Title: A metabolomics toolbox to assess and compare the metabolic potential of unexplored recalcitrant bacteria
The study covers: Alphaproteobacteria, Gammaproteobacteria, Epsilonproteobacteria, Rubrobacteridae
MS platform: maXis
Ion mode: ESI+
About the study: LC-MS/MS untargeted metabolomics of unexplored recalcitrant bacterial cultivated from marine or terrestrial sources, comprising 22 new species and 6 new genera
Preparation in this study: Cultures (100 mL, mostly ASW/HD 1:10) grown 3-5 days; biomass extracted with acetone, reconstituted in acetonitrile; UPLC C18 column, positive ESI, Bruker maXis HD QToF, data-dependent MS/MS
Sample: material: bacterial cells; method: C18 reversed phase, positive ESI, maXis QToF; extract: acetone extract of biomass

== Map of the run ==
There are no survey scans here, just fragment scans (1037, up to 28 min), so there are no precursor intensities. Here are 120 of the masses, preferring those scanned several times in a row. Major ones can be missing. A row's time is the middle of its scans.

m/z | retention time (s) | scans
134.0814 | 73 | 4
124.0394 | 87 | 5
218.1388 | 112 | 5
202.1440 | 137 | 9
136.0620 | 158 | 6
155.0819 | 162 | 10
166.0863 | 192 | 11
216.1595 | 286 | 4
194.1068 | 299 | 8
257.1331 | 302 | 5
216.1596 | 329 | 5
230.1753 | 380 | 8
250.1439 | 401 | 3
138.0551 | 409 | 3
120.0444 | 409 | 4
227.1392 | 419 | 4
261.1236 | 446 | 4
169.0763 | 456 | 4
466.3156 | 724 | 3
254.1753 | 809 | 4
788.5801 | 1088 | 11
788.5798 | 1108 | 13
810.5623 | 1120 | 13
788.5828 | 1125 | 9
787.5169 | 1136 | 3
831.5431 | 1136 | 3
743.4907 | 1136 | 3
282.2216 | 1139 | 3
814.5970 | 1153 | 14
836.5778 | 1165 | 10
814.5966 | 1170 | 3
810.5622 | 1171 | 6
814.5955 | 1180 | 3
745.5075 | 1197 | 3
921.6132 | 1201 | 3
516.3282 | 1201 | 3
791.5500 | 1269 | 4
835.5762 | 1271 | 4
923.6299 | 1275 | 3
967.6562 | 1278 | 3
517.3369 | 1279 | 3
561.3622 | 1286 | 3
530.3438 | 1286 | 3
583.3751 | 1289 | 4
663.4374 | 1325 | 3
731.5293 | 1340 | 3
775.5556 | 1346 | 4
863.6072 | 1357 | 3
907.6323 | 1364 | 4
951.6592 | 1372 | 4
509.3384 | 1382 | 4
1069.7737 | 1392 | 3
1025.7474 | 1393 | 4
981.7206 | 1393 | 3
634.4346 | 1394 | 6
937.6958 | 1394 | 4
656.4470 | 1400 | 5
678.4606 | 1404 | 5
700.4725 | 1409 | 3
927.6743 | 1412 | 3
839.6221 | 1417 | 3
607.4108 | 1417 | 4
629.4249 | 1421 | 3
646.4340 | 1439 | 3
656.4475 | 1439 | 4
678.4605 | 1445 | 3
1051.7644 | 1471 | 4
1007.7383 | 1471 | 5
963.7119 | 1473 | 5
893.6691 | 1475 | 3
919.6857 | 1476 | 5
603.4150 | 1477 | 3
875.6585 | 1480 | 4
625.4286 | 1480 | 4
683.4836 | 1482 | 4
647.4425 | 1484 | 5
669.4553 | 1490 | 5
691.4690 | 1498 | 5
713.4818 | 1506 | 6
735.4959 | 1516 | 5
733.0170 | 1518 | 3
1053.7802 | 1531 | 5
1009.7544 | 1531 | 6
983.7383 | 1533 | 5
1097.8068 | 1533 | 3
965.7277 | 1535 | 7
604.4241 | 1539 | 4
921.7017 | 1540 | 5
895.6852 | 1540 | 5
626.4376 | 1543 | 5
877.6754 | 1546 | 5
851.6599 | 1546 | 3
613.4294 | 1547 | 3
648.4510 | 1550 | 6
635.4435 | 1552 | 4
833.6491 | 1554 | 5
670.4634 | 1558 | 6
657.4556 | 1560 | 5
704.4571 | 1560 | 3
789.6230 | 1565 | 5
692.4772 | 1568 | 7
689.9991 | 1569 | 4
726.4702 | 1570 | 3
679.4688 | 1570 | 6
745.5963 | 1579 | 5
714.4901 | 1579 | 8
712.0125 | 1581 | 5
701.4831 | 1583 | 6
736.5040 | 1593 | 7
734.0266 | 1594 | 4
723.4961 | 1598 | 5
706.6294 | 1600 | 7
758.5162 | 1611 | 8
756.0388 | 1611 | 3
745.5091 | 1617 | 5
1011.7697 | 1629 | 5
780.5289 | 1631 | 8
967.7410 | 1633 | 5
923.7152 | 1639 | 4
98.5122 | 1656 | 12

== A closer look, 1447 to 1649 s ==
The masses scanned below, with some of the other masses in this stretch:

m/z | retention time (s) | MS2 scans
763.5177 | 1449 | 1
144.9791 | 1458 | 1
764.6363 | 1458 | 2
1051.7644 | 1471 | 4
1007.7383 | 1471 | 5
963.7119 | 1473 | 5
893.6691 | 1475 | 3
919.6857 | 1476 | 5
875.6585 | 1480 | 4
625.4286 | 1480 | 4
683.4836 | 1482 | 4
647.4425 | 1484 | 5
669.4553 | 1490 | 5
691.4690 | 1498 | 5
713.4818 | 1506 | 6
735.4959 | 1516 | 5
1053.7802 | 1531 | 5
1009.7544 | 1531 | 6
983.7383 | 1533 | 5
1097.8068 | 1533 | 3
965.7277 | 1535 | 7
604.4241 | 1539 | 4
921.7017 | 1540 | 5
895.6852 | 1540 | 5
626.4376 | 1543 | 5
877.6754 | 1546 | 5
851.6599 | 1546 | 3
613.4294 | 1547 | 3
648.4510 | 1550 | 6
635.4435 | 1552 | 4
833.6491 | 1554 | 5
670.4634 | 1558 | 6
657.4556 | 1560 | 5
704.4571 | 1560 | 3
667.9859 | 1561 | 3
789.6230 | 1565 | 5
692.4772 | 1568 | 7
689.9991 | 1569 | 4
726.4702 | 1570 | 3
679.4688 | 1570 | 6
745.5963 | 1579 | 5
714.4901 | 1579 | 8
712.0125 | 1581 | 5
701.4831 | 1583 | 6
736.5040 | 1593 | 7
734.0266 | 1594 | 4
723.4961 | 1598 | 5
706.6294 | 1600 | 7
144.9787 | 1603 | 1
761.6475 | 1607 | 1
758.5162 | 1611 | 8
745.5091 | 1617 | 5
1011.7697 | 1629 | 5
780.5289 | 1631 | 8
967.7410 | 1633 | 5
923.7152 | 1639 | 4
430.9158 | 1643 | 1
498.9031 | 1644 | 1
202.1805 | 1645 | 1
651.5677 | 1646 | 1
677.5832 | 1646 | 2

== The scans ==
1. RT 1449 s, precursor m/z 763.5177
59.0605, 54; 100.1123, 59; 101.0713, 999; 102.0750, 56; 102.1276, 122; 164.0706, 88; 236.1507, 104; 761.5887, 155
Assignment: Small ions: 102.1276 C6H16N+, 101.0713 C4H9N2O+, 100.1123 C6H14N+, 59.0605 C2H7N2+.

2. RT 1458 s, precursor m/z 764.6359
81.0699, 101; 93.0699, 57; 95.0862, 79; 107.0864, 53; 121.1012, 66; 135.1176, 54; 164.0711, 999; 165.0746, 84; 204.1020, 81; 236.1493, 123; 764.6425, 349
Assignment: Small ions: 135.1176 C10H15+, 121.1012 C9H13+, 107.0864 C8H11+, 95.0862 C7H11+, 93.0699 C7H9+, 81.0699 C6H9+.

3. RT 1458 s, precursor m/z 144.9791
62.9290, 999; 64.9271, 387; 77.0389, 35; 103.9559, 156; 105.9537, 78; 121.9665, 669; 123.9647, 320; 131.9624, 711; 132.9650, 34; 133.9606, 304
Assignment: Reads as inorganic or metal-containing ion. (p = 0.80)

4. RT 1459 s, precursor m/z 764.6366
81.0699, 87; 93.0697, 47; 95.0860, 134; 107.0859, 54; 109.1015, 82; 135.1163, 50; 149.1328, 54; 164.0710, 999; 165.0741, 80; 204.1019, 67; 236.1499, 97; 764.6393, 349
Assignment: Small ions: 149.1328 C11H17+, 135.1163 C10H15+, 109.1015 C8H13+, 107.0859 C8H11+, 95.0860 C7H11+, 81.0699 C6H9+.

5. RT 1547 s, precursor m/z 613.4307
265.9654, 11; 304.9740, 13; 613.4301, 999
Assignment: Ion formula probably C32H62NaO9+. A better scan would help confirm this.

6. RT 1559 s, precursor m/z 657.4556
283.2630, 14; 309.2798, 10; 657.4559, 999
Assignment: [M+Na]+ of C34H66O10; probably CCCCCCCCC=CCCCCCCCC(=O)OCCOCCOCCOCCOCCOCCOCCOCCO or a near isomer. (p = 0.70).
Assigned peaks: m/z 283.2630 C18H35O2+; m/z 309.2798 C20H37O2+; m/z 657.4559 C34H66NaO10+ precursor

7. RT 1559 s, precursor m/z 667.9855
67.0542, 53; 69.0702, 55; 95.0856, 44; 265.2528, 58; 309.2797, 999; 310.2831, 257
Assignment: Small ions: 69.0702 C5H9+, 67.0542 C5H7+.

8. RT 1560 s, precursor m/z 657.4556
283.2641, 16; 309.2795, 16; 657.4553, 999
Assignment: [M+Na]+ of C34H66O10; probably CCCCCCCCC=CCCCCCCCC(=O)OCCOCCOCCOCCOCCOCCOCCOCCO or a near isomer. (p = 0.71).
Assigned peaks: m/z 283.2641 C18H35O2+; m/z 309.2795 C20H37O2+; m/z 657.4553 C34H66NaO10+ precursor

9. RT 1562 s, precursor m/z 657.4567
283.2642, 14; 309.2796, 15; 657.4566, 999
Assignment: [M+Na]+ of C34H66O10; probably CCCCCCCCC=CCCCCCCCC(=O)OCCOCCOCCOCCOCCOCCOCCOCCO or a near isomer. (p = 0.71).
Assigned peaks: m/z 283.2642 C18H35O2+; m/z 309.2796 C20H37O2+; m/z 657.4566 C34H66NaO10+ precursor

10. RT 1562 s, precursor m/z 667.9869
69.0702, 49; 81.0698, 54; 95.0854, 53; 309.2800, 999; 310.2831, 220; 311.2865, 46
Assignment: Small ions: 95.0854 C7H11+, 81.0698 C6H9+.

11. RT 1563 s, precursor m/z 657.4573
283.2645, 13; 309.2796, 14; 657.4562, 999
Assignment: [M+Na]+ of C34H66O10; probably CCCCCCCCC=CCCCCCCCC(=O)OCCOCCOCCOCCOCCOCCOCCOCCO or a near isomer. (p = 0.71).
Assigned peaks: m/z 283.2645 C18H35O2+; m/z 309.2796 C20H37O2+; m/z 657.4562 C34H66NaO10+ precursor

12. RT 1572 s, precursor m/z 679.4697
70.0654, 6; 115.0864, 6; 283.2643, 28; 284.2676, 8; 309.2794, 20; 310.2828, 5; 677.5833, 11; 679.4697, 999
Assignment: Small ions: 115.0864 C5H11N2O+, 70.0654 C4H8N+. Possible markers: 70.0654 (proline immonium).

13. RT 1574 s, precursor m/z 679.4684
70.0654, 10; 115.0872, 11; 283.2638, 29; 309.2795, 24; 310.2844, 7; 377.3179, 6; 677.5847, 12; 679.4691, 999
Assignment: Small ions: 115.0872 C5H11N2O+, 70.0654 C4H8N+. Possible markers: 70.0654 (proline immonium).

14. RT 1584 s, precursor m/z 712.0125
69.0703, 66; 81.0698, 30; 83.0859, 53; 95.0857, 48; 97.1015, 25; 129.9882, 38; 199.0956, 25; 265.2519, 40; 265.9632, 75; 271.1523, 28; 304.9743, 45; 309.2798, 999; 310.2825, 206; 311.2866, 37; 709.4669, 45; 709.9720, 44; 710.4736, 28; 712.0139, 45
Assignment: Small ions: 83.0859 C6H11+, 69.0703 C5H9+.

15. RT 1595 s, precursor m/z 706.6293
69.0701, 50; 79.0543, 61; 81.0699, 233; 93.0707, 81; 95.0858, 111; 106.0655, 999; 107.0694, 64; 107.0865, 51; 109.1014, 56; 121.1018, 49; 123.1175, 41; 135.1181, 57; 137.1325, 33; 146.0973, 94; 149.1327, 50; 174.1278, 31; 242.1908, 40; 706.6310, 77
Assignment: Small ions: 146.0973 C10H12N+, 109.1014 C8H13+, 107.0865 C8H11+, 106.0655 C7H8N+, 95.0858 C7H11+, 93.0707 C7H9+, 81.0699 C6H9+, 79.0543 C6H7+.

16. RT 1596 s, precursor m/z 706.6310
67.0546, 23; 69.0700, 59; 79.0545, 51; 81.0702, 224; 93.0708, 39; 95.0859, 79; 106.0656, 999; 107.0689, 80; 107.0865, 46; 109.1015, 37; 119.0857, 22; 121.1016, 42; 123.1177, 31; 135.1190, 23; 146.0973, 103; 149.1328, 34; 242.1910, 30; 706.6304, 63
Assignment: Small ions: 146.0973 C10H12N+, 106.0656 C7H8N+, 95.0859 C7H11+, 81.0702 C6H9+, 79.0545 C6H7+, 69.0700 C5H9+.

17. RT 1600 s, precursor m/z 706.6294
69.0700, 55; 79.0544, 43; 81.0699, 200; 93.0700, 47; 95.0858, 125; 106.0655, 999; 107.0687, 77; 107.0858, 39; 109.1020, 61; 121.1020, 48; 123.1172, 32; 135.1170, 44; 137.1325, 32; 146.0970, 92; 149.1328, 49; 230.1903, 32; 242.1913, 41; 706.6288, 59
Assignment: Small ions: 146.0970 C10H12N+, 109.1020 C8H13+, 106.0655 C7H8N+, 95.0858 C7H11+, 81.0699 C6H9+, 69.0700 C5H9+. Tentative formulas, best first: C51H80N+, score 0.30.

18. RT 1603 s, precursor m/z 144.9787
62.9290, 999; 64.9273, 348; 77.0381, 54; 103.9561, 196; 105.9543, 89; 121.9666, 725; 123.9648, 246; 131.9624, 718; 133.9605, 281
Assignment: Reads as inorganic or metal-containing ion. (p = 0.80)

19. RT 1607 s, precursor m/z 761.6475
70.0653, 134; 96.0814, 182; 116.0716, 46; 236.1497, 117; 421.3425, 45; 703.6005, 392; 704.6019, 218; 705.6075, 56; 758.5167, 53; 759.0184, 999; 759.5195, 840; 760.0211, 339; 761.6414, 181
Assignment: Small ions: 96.0814 C6H10N+, 70.0653 C4H8N+.

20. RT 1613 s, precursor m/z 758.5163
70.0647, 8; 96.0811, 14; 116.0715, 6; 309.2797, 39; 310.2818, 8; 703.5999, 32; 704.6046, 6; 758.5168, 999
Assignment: Small ions: 116.0715 C5H10NO2+, 96.0811 C6H10N+, 70.0647 C4H8N+. Possible markers: 70.0647 (proline immonium).

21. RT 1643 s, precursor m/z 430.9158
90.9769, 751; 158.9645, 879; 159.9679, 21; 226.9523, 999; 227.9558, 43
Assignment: Reads as salt cluster ion. (p = 0.80)

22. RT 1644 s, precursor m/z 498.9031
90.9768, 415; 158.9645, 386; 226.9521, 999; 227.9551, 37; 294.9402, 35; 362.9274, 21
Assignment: Reads as salt cluster ion. (p = 0.96)

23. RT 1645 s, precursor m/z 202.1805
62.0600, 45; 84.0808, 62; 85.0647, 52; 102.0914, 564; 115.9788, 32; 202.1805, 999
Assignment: Tentatively 4-Hydroxy-1-(2-hydroxyethyl)-2,2,6,6-tetramethylpiperidine, CC1(C)CC(O)CC(C)(C)N1CCO or a related isomer (C11H23NO2, [M+H]+). (p = 0.59).
Possible structures for C11H23NO2 [M+H]+ (probability): 4-Hydroxy-1-(2-hydroxyethyl)-2,2,6,6-tetramethylpiperidine, CC1(C)CC(O)CC(C)(C)N1CCO: 0.34; 1-(2-hydroxyethyl)-2,2,5,6-tetramethylpiperidin-4-ol, CC1C(O)CC(C)(C)N(CCO)C1C: 0.04; other: 0.62
Assigned peaks: m/z 62.0600 C2H8NO+ (C9H16O lost); m/z 84.0808 C5H10N+ (C6H14O2 lost); m/z 85.0647 C5H9O+ (C6H15NO lost); m/z 102.0914 C5H12NO+ (C6H12O lost); m/z 202.1805 C11H24NO2+ precursor

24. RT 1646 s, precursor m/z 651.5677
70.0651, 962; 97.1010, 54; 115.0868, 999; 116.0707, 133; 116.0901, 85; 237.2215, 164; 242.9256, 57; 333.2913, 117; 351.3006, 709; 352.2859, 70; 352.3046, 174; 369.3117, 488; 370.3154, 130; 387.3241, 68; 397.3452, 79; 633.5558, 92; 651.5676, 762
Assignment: C39H75N2O5+ fits the precursor's mass; [M+H]+ of C39H74N2O5. Structure not assigned.
Assigned peaks: m/z 70.0651 C4H8N+; m/z 97.1010 C7H13+; m/z 115.0868 C5H11N2O+; m/z 116.0707 C5H10NO2+; m/z 237.2215 C16H29O+; m/z 333.2913 C21H37N2O+; m/z 351.3006 C21H39N2O2+; m/z 352.2859 C21H38NO3+; m/z 369.3117 C21H41N2O3+; m/z 387.3241 C21H43N2O4+; m/z 633.5558 C39H73N2O4+ (H2O lost); m/z 651.5676 C39H75N2O5+ precursor

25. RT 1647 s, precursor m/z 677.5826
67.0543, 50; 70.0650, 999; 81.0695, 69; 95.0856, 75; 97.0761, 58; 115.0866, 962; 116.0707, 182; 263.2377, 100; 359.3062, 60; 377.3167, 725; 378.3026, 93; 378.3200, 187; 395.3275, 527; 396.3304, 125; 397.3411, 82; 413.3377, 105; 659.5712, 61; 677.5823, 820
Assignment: Tentatively CCCCCCCCC=CCCCCCCCC(=O)OC(C=CCCCCCCCC)CCCCCCC(=O)NC(CCCN)C(=O)O or a related isomer (C41H76N2O5, [M+H]+). (p = 0.52).
Possible structures for C41H76N2O5 [M+H]+ (probability): CCCCCCCCC=CCCCCCCCC(=O)OC(C=CCCCCCCCC)CCCCCCC(=O)NC(CCCN)C(=O)O: 0.18; other: 0.82
Assigned peaks: m/z 67.0543 C5H7+; m/z 70.0650 C4H8N+; m/z 81.0695 C6H9+; m/z 95.0856 C7H11+; m/z 97.0761 C5H9N2+; m/z 115.0866 C5H11N2O+; m/z 116.0707 C5H10NO2+; m/z 263.2377 C18H31O+; m/z 359.3062 C23H39N2O+; m/z 377.3167 C23H41N2O2+; m/z 378.3026 C23H40NO3+; m/z 395.3275 C23H43N2O3+; m/z 397.3411 C23H45N2O3+; m/z 413.3377 C23H45N2O4+; m/z 659.5712 C41H75N2O4+ (H2O lost); m/z 677.5823 C41H77N2O5+ precursor

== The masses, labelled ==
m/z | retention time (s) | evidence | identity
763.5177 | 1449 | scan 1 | no label
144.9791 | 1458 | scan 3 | probably an inorganic or metal-containing ion
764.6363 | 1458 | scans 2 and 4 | no label
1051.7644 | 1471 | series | probably an ethoxylated polymer, one of a series with steps of C2H4O
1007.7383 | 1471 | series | probably an ethoxylated polymer, one of a series with steps of C2H4O
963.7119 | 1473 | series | probably an ethoxylated polymer, one of a series with steps of C2H4O
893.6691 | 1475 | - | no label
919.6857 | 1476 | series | probably an ethoxylated polymer, one of a series with steps of C2H4O
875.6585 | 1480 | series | probably an ethoxylated polymer, one of a series with steps of C2H4O
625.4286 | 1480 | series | probably an ethoxylated polymer, one of a series with steps of C2H4O
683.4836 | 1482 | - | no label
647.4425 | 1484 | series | probably an ethoxylated polymer, one of a series with steps of C2H4O
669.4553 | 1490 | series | probably an ethoxylated polymer, one of a series with steps of C2H4O
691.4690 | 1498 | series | probably an ethoxylated polymer, one of a series with steps of C2H4O
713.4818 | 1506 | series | probably an ethoxylated polymer, one of a series with steps of C2H4O
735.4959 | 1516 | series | probably an ethoxylated polymer, one of a series with steps of C2H4O
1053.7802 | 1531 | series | probably an ethoxylated polymer, one of a series with steps of C2H4O
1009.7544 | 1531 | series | probably an ethoxylated polymer, one of a series with steps of C2H4O
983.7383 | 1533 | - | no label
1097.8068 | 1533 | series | probably an ethoxylated polymer, one of a series with steps of C2H4O
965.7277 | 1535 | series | probably an ethoxylated polymer, one of a series with steps of C2H4O
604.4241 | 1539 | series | probably an ethoxylated polymer, one of a series with steps of C2H4O
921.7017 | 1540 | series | probably an ethoxylated polymer, one of a series with steps of C2H4O
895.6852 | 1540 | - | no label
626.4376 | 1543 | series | probably an ethoxylated polymer, one of a series with steps of C2H4O
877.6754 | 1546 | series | probably an ethoxylated polymer, one of a series with steps of C2H4O
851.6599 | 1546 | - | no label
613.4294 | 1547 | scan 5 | tentatively C32H62NaO9+, in a PEG-type series, so probably a contaminant
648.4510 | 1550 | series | probably an ethoxylated polymer, one of a series with steps of C2H4O
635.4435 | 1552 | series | probably an ethoxylated polymer, one of a series with steps of C2H4O
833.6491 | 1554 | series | probably an ethoxylated polymer, one of a series with steps of C2H4O
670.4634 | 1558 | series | probably an ethoxylated polymer, one of a series with steps of C2H4O
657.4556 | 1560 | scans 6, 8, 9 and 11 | likely CCCCCCCCC=CCCCCCCCC(=O)OCCOCCOCCOCCOCCOCCOCCOCCO or an isomer, C34H66O10 [M+Na]+, usually a lab contaminant
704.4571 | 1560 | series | probably an ethoxylated polymer, one of a series with steps of C2H4O
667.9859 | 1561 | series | probably an ethoxylated polymer, one of a series with steps of C2H4O
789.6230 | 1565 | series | probably an ethoxylated polymer, one of a series with steps of C2H4O
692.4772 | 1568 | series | probably an ethoxylated polymer, one of a series with steps of C2H4O
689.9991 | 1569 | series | probably an ethoxylated polymer, one of a series with steps of C2H4O
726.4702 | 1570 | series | probably an ethoxylated polymer, one of a series with steps of C2H4O
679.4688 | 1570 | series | probably an ethoxylated polymer, one of a series with steps of C2H4O
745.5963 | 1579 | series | probably an ethoxylated polymer, one of a series with steps of C2H4O
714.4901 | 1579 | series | probably an ethoxylated polymer, one of a series with steps of C2H4O
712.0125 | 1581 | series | probably an ethoxylated polymer, one of a series with steps of C2H4O
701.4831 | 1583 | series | probably an ethoxylated polymer, one of a series with steps of C2H4O
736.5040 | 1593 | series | probably an ethoxylated polymer, one of a series with steps of C2H4O
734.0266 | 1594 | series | probably an ethoxylated polymer, one of a series with steps of C2H4O
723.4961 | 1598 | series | probably an ethoxylated polymer, one of a series with steps of C2H4O
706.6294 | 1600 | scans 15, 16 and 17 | no label
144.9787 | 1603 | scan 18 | probably an inorganic or metal-containing ion
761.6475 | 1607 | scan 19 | no label
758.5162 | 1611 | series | probably an ethoxylated polymer, one of a series with steps of C2H4O
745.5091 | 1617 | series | probably an ethoxylated polymer, one of a series with steps of C2H4O
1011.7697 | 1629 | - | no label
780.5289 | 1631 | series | probably an ethoxylated polymer, one of a series with steps of C2H4O
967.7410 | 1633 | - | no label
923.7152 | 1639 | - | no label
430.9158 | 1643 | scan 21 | probably a salt cluster ion
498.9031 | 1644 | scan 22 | probably a salt cluster ion
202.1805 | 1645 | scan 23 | tentatively 4-Hydroxy-1-(2-hydroxyethyl)-2,2,6,6-tetramethylpiperidine or an isomer, C11H23NO2 [M+H]+, usually a lab contaminant
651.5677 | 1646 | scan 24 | probably C39H74N2O5 [M+H]+
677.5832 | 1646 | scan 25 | tentatively CCCCCCCCC=CCCCCCCCC(=O)OC(C=CCCCCCCCC)CCCCCCC(=O)NC(CCCN)C(=O)O or an isomer, C41H76N2O5 [M+H]+